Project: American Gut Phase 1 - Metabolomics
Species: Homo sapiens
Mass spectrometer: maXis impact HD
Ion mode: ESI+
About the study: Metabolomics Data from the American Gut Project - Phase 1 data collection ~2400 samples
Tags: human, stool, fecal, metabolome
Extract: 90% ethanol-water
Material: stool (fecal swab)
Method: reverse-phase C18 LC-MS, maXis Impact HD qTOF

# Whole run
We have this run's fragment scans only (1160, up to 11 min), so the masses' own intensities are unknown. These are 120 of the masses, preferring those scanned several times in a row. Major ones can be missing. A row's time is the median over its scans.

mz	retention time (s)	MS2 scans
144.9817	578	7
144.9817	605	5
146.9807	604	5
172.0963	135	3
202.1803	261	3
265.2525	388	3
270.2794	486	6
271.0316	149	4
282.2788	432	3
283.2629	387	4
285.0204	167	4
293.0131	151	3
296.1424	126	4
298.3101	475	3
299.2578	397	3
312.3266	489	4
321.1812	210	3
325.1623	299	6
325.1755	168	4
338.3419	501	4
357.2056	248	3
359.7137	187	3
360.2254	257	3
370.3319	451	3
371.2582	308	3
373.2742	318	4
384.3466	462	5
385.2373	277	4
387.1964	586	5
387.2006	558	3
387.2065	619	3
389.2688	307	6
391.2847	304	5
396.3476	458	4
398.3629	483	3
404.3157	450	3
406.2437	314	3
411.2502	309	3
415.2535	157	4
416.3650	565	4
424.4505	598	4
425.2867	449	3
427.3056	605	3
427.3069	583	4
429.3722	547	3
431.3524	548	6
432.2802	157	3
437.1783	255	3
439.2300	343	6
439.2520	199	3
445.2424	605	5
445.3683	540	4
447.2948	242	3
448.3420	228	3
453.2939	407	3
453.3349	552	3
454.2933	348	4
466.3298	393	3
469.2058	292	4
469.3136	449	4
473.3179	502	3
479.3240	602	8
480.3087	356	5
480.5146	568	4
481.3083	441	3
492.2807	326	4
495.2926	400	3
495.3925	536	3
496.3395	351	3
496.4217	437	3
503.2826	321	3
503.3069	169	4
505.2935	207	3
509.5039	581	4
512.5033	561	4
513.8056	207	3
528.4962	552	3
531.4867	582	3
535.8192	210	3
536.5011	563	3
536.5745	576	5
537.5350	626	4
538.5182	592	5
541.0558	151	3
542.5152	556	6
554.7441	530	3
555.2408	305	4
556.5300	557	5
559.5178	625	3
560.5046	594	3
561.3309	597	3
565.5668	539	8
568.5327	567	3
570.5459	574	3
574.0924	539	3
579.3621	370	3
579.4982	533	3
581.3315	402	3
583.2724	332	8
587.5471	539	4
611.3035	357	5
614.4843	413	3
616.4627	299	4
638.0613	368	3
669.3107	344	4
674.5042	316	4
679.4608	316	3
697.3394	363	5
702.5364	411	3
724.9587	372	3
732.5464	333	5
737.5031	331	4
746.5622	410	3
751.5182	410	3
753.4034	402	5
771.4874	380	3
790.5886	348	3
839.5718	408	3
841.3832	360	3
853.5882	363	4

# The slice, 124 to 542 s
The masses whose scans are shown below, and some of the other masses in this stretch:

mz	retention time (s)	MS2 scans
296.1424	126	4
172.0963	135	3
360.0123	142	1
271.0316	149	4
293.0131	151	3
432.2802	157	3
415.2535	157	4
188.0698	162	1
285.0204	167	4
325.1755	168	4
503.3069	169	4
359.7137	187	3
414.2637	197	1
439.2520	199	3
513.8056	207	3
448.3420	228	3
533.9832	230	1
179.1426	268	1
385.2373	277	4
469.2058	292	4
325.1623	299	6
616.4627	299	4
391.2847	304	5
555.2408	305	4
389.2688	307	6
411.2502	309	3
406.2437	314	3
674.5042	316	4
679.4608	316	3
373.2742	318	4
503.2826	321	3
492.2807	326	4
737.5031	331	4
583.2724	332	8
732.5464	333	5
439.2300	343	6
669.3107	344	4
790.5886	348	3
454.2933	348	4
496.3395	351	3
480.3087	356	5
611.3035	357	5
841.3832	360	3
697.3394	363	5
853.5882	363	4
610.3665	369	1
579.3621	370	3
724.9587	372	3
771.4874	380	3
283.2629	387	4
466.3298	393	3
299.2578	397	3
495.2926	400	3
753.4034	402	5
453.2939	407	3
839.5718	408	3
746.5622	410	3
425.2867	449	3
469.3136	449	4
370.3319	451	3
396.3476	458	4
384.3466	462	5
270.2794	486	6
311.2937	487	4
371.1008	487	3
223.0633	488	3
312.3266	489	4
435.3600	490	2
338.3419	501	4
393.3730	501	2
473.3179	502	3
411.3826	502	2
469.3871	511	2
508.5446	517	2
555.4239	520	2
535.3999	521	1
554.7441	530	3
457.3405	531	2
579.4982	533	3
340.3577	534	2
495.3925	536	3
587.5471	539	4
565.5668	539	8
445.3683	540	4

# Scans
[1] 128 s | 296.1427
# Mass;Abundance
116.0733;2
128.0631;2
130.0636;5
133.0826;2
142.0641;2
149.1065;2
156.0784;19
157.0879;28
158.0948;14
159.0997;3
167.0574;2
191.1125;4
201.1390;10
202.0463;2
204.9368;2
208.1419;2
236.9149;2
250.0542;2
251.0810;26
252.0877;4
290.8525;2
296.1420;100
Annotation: The ion is C14H22N3O2S+. A better scan would help confirm this.

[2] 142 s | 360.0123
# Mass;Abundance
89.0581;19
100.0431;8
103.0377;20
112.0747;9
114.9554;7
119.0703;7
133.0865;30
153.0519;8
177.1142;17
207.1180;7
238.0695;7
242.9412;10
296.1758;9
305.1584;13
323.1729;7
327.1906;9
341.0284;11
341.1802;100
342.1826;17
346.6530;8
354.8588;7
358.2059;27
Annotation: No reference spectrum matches. Formula: undetermined. Fragments with one fitting formula: 119.0703 C5H11O3+, 103.0377 C4H7O3+.

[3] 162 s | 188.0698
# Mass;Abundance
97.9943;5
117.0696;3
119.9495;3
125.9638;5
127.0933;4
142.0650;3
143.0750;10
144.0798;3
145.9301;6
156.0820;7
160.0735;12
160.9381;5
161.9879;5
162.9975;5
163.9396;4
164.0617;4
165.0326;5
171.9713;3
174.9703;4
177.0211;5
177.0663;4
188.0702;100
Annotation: Ion formula probably C11H10NO2+. The call may need more than this one scan.

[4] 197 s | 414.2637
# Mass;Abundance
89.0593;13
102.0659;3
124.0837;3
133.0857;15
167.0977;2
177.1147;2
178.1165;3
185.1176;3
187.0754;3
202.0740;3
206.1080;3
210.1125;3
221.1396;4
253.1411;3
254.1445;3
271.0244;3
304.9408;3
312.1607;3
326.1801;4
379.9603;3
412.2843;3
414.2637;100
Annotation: Ion formula probably C25H36NO4+.

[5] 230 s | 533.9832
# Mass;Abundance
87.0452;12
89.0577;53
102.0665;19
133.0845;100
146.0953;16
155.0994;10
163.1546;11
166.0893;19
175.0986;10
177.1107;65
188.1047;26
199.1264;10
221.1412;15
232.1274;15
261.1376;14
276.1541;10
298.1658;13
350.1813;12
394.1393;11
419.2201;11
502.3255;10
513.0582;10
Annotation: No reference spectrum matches. Formula: undetermined. Fragments with one fitting formula: 163.1546 C6H19N4O+, 146.0953 C10H12N+.

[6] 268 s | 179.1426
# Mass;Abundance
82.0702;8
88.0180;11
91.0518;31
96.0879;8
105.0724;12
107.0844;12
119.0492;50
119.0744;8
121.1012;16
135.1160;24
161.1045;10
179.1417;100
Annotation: Ion C12H19O+, likely [M+H]+ of C12H18O; structure open.

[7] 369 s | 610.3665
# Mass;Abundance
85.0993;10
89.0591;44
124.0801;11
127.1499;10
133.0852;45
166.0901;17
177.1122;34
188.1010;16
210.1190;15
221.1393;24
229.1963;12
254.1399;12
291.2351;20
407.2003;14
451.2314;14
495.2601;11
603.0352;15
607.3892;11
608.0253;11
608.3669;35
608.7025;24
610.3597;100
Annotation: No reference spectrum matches. Formula: undetermined. Fragments with one fitting formula: 89.0591 C4H9O2+. Commonly read as 89.0591 (polyethylene glycol unit), though other structures fit.

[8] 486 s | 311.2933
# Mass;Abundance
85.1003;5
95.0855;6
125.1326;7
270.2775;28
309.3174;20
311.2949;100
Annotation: The ion is C20H39O2+. A better scan would help confirm this.

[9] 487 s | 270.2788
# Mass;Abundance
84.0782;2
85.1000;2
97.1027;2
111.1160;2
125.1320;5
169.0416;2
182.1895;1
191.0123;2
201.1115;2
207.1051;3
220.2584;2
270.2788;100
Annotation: Ion formula probably C17H36NO+.

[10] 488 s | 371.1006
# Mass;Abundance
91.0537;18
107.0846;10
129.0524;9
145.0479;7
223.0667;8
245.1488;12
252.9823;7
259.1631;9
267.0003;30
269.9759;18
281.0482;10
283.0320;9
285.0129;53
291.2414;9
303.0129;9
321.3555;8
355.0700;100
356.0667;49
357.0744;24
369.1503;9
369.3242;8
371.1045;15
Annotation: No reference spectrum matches. Formula: undetermined. Fragments with one fitting formula: 107.0846 C8H11+, 91.0537 C7H7+. Commonly read as 91.0537 (benzyl or tropylium), though other structures fit.

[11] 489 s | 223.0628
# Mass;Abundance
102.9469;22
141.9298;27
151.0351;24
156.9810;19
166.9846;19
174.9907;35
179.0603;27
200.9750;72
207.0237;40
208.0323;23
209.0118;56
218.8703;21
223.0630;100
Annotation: Reads as siloxane background ion. A better scan would help confirm this. Estimated probability 0.93.

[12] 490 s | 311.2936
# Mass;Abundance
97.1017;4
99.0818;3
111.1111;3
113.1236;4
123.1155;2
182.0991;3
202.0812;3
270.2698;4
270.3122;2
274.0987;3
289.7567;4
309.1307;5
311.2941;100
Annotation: Ion formula probably C20H39O2+. A better scan would help confirm this.

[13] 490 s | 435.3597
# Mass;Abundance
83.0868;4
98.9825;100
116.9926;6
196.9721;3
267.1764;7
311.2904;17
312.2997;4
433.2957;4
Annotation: The ion is C24H52O4P+. A better scan would help confirm this. Some main peaks are unassigned, so the spectrum may be mixed.

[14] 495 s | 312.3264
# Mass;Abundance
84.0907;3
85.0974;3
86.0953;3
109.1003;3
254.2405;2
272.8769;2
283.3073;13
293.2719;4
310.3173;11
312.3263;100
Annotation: Ion formula probably C20H42NO+. A better scan would help confirm this.

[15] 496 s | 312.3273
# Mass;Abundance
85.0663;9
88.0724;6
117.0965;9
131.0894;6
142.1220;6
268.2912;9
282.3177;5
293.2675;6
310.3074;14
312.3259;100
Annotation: Ion formula probably C20H42NO+. A better scan would help confirm this.

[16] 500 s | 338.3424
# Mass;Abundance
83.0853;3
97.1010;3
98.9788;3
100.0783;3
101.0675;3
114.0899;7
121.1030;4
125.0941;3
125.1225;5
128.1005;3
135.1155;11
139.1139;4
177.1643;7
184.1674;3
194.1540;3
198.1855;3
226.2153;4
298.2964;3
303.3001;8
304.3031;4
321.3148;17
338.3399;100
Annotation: Ion C22H44NO+, likely [M+H]+ of C22H43NO; structure open.

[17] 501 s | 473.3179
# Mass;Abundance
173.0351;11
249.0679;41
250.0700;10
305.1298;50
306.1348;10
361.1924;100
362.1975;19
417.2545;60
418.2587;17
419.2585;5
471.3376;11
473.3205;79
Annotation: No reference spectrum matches. Ranked ion formulas (unconfirmed): C29H46O3P+ 0.10. Neutral losses: C4H8 to 417.2545.

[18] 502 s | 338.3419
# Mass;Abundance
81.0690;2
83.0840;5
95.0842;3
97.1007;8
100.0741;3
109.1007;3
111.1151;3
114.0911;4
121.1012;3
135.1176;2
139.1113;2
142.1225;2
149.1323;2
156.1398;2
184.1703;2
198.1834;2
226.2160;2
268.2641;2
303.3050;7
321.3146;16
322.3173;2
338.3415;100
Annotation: A weak lead: FA 22:1 amide, C22H43NO, [M+H]+. Estimated probability 0.51.
Peak assignments: m/z 338.3415 precursor; m/z 321.3146 C22H41O+ (NH3 lost); m/z 226.2160 C14H28NO+; m/z 198.1834 C12H24NO+; m/z 149.1323 C11H17+; m/z 142.1225 C8H16NO+; m/z 139.1113 C9H15O+; m/z 121.1012 C9H13+; m/z 114.0911 C6H12NO+; m/z 109.1007 C8H13+; m/z 97.1007 C7H13+; m/z 95.0842 C7H11+; m/z 81.0690 C6H9+

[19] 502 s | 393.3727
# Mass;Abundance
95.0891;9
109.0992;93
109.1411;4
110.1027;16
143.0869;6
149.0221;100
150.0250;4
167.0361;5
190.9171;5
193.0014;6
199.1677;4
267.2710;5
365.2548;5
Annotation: Ion formula probably C26H49O2+. A better scan would help confirm this. Some main peaks are unassigned, so the spectrum may be mixed.

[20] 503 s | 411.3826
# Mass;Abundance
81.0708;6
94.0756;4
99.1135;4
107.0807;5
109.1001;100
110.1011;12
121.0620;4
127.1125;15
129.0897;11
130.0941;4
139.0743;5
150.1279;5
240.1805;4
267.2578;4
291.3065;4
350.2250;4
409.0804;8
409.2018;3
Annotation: The ion is C26H51O3+. A better scan would help confirm this. Estimated probability 0.94.
Candidates for C26H50O3 [M+H]+, with the chance of each: 0.06 octyl (Z,12R)-12-hydroxyoctadec-9-enoate, CCCCCCCCOC(=O)CCCCCCCC=CCC(O)CCCCCC; 0.06 4-(oxolan-2-yl)butan-2-yl octadecanoate, CCCCCCCCCCCCCCCCCC(=O)OC(C)CCC1CCCO1; 0.88 not listed
Peak assignments: m/z 139.0743 C8H11O2+; m/z 129.0897 C7H13O2+; m/z 109.1001 C8H13+

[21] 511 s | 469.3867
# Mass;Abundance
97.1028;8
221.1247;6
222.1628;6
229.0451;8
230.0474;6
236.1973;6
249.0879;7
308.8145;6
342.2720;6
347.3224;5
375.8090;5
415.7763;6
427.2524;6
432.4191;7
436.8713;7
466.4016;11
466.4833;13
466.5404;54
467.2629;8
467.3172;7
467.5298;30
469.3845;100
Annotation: The ion is C26H54NaO5+. This ion alone may not settle the call. Some main peaks are unassigned, so the spectrum may be mixed.

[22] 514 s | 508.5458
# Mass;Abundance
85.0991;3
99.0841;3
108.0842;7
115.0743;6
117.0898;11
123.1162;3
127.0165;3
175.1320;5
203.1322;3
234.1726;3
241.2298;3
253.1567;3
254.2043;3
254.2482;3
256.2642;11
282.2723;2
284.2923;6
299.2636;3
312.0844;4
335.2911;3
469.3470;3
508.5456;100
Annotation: Ion formula probably C34H70NO+. A better scan would help confirm this.

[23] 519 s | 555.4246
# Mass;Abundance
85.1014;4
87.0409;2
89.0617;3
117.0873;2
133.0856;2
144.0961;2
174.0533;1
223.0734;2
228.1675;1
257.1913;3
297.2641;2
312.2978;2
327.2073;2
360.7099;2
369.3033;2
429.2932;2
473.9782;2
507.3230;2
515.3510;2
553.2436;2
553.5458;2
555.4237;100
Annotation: Ion formula probably C30H60NaO7+. A better scan would help confirm this.

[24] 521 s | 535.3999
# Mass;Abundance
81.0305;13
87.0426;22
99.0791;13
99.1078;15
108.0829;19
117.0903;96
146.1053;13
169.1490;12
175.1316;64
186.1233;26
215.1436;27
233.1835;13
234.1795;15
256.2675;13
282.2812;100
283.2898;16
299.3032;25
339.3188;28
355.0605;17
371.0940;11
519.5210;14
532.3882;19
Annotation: Ion formula probably C32H55O6+. Some main peaks are unassigned, so the spectrum may be mixed.

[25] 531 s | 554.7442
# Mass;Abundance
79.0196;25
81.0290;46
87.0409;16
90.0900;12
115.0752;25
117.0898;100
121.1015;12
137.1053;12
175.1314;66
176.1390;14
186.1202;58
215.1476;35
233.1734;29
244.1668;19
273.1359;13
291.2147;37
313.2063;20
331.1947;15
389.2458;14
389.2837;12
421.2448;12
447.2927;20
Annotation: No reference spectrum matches. Formula: undetermined. Fragments with one fitting formula: 121.1015 C9H13+, 115.0752 C6H11O2+, 90.0900 C4H12NO+.

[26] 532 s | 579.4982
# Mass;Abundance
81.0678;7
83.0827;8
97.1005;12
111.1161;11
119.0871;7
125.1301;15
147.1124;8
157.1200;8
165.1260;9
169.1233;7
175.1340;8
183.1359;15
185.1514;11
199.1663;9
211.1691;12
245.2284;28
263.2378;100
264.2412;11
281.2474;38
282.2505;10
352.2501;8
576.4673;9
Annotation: Ion formula probably C36H67O5+. A better scan would help confirm this.

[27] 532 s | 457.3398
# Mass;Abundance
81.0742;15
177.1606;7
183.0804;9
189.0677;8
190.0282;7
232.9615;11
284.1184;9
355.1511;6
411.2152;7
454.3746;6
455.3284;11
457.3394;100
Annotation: Ion formula probably C28H45N2O3+. A better scan would help confirm this.

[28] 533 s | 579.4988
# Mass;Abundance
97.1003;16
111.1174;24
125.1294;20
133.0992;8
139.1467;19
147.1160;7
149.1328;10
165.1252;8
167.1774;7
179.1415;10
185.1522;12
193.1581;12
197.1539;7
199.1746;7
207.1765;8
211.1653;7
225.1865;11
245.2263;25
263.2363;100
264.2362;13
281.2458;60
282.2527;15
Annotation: Ion C36H67O5+, likely [M+H]+ of C36H66O5; structure open. Estimated probability 0.90.
Candidates for C36H66O5 [M+H]+, with the chance of each: 0.22 CCCCCCC(O)CC=CCCCCCCCC(=O)OC(CC=CCCCCCCCC(=O)O)CCCCCC; 0.05 CCCCCC=CCC(CCCCCCCCC(=O)O)OC(CC=CCCCCC)CCCCCCCCC(=O)O; 0.05 10-[(Z)-10-hydroxyoctadec-12-enoyl]oxyoctadec-12-enoic acid, CCCCCC=CCC(O)CCCCCCCCC(=O)OC(CC=CCCCCC)CCCCCCCCC(=O)O; 0.04 CCCCCCC(CC=CCCCCCCCC(=O)O)OC(CC=CCCCCCCCC(=O)O)CCCCCC; 0.64 not listed
Peak assignments: m/z 281.2458 C18H33O2+; m/z 263.2363 C18H31O+; m/z 245.2263 C18H29+; m/z 193.1581 C13H21O+; m/z 185.1522 C11H21O2+; m/z 179.1415 C12H19O+; m/z 147.1160 C11H15+; m/z 139.1467 C10H19+; m/z 97.1003 C7H13+

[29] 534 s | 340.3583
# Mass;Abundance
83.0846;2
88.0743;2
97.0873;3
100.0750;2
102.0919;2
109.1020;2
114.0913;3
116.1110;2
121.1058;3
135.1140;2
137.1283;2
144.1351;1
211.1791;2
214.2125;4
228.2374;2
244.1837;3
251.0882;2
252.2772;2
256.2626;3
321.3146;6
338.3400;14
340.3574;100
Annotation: The ion is C22H46NO+. A better scan would help confirm this.

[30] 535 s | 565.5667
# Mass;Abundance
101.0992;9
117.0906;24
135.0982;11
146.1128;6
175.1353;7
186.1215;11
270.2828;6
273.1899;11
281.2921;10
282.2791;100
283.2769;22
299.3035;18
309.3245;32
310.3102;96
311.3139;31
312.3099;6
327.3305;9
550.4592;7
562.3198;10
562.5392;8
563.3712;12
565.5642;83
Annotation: Likely N-[2-(hexadecanoylamino)ethyl]octadecanamide, CCCCCCCCCCCCCCCCCC(=O)NCCNC(=O)CCCCCCCCCCCCCCC or a close isomer (C36H72N2O2, [M+H]+). Estimated probability 0.74.
Peak assignments: m/z 565.5642 precursor; m/z 310.3102 C20H40NO+; m/z 309.3245 C20H41N2+; m/z 299.3035 C18H39N2O+; m/z 282.2791 C18H36NO+; m/z 281.2921 C18H37N2+; m/z 117.0906 C6H13O2+

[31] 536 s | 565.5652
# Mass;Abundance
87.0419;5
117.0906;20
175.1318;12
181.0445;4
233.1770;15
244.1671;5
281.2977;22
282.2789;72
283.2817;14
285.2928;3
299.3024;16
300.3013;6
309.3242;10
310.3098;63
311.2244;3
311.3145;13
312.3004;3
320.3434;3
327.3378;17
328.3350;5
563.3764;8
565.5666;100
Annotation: Ion formula probably C36H73N2O2+. Estimated probability 0.58.
Candidates for C36H72N2O2 [M+H]+, with the chance of each: 0.32 N-[2-(hexadecanoylamino)ethyl]octadecanamide, CCCCCCCCCCCCCCCCCC(=O)NCCNC(=O)CCCCCCCCCCCCCCC; 0.06 N-[4-(hexadecanoylamino)butyl]hexadecanamide, CCCCCCCCCCCCCCCC(=O)NCCCCNC(=O)CCCCCCCCCCCCCCC; 0.62 not listed
Peak assignments: m/z 565.5666 precursor; m/z 310.3098 C20H40NO+; m/z 309.3242 C20H41N2+; m/z 299.3024 C18H39N2O+; m/z 282.2789 C18H36NO+; m/z 117.0906 C6H13O2+

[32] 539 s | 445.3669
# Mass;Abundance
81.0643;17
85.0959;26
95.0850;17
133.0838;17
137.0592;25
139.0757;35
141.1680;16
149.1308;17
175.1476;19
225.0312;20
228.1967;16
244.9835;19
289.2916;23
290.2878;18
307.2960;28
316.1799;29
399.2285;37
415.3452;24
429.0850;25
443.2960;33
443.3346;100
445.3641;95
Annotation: Ion formula probably C29H49O3+. A better scan would help confirm this.

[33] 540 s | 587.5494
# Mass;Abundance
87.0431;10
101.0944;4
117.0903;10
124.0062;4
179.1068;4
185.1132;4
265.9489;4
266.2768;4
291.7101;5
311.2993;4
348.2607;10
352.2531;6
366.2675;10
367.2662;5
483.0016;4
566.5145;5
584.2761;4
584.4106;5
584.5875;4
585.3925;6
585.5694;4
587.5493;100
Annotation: Elutes with scan 30, and together they fit one molecule, C36H72N2O2, as [M+H]+ there and [M+Na]+ here. So this ion is probably C36H72N2NaO2+.

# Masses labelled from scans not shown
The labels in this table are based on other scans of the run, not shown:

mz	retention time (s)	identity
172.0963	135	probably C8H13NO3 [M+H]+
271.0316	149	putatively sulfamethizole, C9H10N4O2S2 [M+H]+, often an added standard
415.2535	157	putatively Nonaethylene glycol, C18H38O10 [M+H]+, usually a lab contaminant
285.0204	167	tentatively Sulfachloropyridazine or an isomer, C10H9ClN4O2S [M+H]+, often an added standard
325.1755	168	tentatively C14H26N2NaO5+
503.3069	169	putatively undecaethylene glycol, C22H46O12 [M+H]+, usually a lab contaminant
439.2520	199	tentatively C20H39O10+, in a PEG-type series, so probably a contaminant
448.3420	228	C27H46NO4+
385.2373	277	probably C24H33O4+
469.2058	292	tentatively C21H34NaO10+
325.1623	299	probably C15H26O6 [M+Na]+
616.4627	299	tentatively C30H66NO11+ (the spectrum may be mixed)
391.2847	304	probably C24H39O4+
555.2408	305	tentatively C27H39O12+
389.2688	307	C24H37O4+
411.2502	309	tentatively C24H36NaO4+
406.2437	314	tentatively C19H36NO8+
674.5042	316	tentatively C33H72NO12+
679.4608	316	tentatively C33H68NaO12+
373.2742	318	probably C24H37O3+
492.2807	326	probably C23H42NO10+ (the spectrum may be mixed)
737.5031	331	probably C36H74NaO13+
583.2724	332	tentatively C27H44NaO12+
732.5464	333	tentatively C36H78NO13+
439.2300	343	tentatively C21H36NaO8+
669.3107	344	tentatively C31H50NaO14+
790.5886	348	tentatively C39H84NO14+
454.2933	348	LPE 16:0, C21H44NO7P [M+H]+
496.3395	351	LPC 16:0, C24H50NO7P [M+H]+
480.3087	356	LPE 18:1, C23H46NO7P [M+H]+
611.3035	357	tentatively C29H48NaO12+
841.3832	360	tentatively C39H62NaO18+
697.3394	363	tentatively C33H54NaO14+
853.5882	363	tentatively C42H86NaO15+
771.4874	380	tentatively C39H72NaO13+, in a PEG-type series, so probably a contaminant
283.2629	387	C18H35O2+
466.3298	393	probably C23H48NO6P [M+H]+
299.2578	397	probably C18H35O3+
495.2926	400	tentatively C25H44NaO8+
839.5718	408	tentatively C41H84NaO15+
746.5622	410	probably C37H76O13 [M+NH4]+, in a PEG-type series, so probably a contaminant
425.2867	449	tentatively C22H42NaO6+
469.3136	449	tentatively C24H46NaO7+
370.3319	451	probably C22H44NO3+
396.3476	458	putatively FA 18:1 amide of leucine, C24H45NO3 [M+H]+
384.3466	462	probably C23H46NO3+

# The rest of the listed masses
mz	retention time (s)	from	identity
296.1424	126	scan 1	probably C14H22N3O2S+
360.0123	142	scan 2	no label
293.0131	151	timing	probably [M+Na]+ of the molecule that gives 271.0316 (putatively sulfamethizole), often an added standard
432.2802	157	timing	probably [M+NH4]+ of the molecule that gives 415.2535 (putatively Nonaethylene glycol), usually a lab contaminant
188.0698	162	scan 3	tentatively C11H10NO2+
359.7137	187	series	probably an ethoxylated polymer, in a series 44.026 Da apart in neutral mass
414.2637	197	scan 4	tentatively C25H36NO4+
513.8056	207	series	probably an ethoxylated polymer, in a series 44.026 Da apart in neutral mass
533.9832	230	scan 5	no label
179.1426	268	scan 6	probably C12H18O [M+H]+
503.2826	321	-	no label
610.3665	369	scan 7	no label
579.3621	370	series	probably an ethoxylated polymer, in a series 44.026 Da apart in neutral mass
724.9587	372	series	probably an ethoxylated polymer, in a series 44.026 Da apart in neutral mass
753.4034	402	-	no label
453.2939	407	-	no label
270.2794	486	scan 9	tentatively C17H36NO+
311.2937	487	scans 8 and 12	probably C20H39O2+
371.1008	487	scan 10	no label
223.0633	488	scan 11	probably a siloxane background ion
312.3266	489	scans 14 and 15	tentatively C20H42NO+
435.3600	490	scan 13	probably C24H52O4P+ (the spectrum may be mixed)
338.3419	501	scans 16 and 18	tentatively FA 22:1 amide, C22H43NO [M+H]+, usually a lab contaminant
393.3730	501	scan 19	tentatively C26H49O2+ (the spectrum may be mixed)
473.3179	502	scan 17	no label
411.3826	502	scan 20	probably C26H51O3+
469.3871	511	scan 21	probably C26H54NaO5+ (the spectrum may be mixed)
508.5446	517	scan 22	tentatively C34H70NO+
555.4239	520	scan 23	tentatively C30H60NaO7+
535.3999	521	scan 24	tentatively C32H55O6+ (the spectrum may be mixed)
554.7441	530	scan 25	no label
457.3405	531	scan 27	tentatively C28H45N2O3+
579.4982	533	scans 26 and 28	probably C36H66O5 [M+H]+
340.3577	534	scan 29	probably C22H46NO+
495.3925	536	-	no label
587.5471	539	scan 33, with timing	probably [M+Na]+ of the molecule that gives 565.5668 (likely N-[2-(hexadecanoylamino)ethyl]octadecanamide or an isomer), usually a lab contaminant
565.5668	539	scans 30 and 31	likely N-[2-(hexadecanoylamino)ethyl]octadecanamide or an isomer, C36H72N2O2 [M+H]+, usually a lab contaminant
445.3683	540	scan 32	tentatively C29H49O3+

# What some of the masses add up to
- At 149 s, 2 masses probably come from one molecule, putatively sulfamethizole (C9H10N4O2S2), often an added standard: 271.0316 [M+H]+ and 293.0131 [M+Na]+.
- At 157 s, 2 masses probably come from one molecule, putatively Nonaethylene glycol (C18H38O10), usually a lab contaminant: 415.2535 [M+H]+ and 432.2802 [M+NH4]+.
- At 539 s, 2 masses probably come from one molecule, likely N-[2-(hexadecanoylamino)ethyl]octadecanamide or an isomer (C36H72N2O2), usually a lab contaminant: 565.5668 [M+H]+ and 587.5471 [M+Na]+.